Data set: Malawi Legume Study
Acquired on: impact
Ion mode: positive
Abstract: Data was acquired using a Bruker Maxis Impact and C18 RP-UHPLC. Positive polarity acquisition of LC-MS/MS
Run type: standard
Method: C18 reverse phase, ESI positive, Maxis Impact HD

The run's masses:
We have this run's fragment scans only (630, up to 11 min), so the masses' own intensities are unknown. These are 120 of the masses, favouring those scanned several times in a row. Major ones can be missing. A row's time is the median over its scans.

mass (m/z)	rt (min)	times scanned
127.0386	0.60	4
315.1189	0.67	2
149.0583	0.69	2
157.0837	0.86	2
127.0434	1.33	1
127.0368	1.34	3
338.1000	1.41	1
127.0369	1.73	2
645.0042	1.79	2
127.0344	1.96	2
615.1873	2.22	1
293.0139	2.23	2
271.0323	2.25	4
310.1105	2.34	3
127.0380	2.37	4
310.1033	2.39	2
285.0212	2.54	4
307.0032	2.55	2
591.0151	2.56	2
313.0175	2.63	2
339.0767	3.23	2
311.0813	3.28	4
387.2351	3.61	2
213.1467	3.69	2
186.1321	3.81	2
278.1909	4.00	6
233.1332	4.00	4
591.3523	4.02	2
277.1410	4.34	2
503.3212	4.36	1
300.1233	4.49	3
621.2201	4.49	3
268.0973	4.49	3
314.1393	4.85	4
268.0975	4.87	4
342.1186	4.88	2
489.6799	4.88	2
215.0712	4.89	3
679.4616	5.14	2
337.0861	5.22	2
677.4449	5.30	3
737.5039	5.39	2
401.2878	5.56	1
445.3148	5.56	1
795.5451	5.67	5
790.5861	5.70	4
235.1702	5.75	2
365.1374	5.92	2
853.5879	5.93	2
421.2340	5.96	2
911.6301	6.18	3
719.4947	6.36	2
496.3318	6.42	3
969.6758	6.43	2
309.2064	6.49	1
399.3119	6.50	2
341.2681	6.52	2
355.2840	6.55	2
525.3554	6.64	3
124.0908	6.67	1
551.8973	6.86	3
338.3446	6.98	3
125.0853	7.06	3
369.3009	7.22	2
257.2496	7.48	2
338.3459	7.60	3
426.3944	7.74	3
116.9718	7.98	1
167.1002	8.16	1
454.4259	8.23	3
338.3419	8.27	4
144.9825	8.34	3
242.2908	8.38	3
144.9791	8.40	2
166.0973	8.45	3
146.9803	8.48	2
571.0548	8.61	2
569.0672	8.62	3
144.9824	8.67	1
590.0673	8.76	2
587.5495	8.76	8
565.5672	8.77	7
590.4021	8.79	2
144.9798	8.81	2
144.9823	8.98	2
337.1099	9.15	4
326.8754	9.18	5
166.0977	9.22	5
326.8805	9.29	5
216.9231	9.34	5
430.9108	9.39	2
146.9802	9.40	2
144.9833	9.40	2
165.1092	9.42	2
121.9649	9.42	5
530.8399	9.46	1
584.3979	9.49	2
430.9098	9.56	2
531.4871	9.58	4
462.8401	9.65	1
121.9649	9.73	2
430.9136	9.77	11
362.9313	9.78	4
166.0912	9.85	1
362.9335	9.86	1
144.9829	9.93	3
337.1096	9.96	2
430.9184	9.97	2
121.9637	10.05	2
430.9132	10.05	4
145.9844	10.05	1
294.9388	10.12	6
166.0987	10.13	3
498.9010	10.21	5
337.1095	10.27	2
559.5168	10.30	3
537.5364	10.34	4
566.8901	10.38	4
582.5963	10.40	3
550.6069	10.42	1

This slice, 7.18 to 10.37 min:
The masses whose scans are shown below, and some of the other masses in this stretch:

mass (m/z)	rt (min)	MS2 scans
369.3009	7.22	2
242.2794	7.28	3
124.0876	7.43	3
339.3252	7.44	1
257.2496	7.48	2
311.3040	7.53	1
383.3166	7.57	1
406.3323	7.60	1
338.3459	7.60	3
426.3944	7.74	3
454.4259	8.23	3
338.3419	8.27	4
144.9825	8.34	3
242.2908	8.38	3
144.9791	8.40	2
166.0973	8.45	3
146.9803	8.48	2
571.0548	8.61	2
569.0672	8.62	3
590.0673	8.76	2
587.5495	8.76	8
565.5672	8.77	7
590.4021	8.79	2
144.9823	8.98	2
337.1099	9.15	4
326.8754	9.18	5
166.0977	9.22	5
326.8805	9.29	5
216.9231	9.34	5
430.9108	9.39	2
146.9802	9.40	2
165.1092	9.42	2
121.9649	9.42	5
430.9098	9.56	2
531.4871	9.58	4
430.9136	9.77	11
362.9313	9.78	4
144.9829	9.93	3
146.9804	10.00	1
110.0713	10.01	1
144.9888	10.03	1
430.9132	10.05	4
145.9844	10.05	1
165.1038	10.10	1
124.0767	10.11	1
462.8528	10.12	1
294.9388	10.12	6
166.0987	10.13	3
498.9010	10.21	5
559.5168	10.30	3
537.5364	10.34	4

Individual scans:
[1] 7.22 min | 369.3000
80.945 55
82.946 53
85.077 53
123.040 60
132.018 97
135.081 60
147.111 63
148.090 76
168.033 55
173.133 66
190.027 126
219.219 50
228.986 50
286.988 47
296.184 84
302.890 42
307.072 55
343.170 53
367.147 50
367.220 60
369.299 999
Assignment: Best ion formula, uncertain: C22H41O4+. This scan alone may not settle the call.

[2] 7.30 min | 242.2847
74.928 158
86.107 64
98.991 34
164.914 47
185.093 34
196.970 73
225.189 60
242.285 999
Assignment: Best ion formula, uncertain: C16H36N+.

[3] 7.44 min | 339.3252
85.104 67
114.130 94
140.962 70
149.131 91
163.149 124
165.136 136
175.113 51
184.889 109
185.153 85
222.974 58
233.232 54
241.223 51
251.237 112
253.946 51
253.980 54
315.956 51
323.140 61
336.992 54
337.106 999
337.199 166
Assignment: Best ion formula, uncertain: C22H43O2+. Much of the strong signal is not assigned to this ion.

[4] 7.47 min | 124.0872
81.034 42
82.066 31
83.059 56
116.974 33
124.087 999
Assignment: Best ion formula, uncertain: C6H10N3+. This scan alone may not settle the call.

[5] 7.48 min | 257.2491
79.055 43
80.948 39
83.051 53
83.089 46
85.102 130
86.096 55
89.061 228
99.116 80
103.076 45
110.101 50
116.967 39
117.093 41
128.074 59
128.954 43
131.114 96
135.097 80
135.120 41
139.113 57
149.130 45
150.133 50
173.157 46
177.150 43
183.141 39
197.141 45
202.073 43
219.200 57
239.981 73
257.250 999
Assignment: No confident match or formula.

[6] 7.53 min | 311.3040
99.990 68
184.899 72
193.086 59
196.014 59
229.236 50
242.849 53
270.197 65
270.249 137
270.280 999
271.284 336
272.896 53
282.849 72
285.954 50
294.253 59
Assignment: Best ion formula, uncertain: C19H39N2O+. This scan alone may not settle the call. (p = 0.66).
Annotated peaks: 270.280: C17H36NO+ loss of C2H3N

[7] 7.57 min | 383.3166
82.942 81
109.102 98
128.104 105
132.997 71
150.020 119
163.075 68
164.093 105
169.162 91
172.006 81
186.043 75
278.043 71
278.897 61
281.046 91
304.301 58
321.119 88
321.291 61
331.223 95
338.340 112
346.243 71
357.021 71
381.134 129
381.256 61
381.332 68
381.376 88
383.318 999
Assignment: Best ion formula, uncertain: C23H43O4+. This scan alone may not settle the call.

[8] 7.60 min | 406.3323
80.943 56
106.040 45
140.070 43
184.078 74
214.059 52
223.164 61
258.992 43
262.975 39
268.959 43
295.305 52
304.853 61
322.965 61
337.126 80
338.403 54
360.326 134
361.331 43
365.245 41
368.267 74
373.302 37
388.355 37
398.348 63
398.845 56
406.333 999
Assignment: Best ion formula, uncertain: C25H44NO3+.

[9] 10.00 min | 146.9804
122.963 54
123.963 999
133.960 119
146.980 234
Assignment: Reads as inorganic or metal-containing ion. (p = 0.80)

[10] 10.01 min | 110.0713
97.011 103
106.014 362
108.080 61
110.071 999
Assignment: Best ion formula, uncertain: C5H8N3+. This scan alone may not settle the call.

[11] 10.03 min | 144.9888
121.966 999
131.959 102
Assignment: Reads as inorganic or metal-containing ion. (p = 0.80)

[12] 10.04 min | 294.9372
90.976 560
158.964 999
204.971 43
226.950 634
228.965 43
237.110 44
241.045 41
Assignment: Reads as salt cluster ion. (p = 0.80)

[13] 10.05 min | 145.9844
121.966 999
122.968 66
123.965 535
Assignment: Reads as inorganic or metal-containing ion. (p = 0.80)

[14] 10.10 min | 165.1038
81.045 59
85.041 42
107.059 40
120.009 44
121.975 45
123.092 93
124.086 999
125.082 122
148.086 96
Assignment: Unknown.

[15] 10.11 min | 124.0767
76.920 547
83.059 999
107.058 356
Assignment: Best ion formula, uncertain: C7H10NO+. This scan alone may not settle the call.

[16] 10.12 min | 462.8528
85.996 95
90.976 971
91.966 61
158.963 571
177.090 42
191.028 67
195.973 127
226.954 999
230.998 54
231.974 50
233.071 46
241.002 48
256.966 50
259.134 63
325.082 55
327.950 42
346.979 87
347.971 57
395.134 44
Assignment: Reads as inorganic or metal-containing ion. (p = 0.80)

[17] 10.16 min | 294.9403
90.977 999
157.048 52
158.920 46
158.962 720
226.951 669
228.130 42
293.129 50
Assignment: Reads as salt cluster ion. (p = 0.97)

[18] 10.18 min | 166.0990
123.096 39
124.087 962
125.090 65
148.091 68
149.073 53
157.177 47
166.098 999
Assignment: Candidate ion formulas, none certain: C8H12N3O+ 0.52. The first would be C8H11N3O as [M+H]+.

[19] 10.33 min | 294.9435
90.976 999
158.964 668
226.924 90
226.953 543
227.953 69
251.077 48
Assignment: Reads as inorganic or metal-containing ion. (p = 0.80)

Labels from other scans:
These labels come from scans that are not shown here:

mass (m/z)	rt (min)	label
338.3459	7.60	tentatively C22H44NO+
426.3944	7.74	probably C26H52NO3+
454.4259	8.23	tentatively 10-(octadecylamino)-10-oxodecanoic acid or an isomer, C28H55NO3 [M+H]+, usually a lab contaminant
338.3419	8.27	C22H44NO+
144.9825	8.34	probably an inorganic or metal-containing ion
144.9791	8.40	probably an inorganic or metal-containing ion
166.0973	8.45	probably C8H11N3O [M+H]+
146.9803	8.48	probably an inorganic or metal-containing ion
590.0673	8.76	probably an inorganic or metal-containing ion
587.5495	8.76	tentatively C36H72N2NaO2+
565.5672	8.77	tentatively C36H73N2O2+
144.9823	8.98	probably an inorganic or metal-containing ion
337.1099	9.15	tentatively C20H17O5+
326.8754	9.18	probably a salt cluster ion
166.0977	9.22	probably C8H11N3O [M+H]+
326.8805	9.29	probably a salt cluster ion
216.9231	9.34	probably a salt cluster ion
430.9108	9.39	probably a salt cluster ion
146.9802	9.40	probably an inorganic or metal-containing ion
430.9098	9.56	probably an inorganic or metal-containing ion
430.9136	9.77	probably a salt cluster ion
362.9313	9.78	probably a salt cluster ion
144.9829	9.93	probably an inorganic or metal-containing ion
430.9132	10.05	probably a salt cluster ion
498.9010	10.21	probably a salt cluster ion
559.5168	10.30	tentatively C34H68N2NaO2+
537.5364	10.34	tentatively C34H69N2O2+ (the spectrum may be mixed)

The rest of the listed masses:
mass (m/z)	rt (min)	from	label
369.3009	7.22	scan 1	tentatively C22H41O4+
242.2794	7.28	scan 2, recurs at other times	tentatively C16H36N+ (perhaps background, or a peak's tail)
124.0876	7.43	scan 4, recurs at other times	tentatively C6H10N3+ (perhaps background, or a peak's tail)
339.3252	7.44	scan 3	tentatively C22H43O2+ (the spectrum may be mixed)
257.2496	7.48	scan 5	unlabelled
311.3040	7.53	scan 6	tentatively C19H39N2O+
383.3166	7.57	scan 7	tentatively C23H43O4+
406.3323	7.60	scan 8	tentatively C25H44NO3+
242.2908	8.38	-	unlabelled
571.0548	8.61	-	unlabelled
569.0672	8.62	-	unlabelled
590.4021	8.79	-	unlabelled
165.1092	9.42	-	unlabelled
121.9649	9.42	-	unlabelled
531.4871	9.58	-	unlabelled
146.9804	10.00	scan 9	probably an inorganic or metal-containing ion
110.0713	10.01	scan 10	tentatively C5H8N3+
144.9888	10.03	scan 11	probably an inorganic or metal-containing ion
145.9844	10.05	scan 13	probably an inorganic or metal-containing ion
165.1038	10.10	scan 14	unlabelled
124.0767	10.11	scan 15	tentatively C7H10NO+
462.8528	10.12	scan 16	probably an inorganic or metal-containing ion
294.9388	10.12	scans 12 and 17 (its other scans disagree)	probably a salt cluster ion
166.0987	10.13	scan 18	unlabelled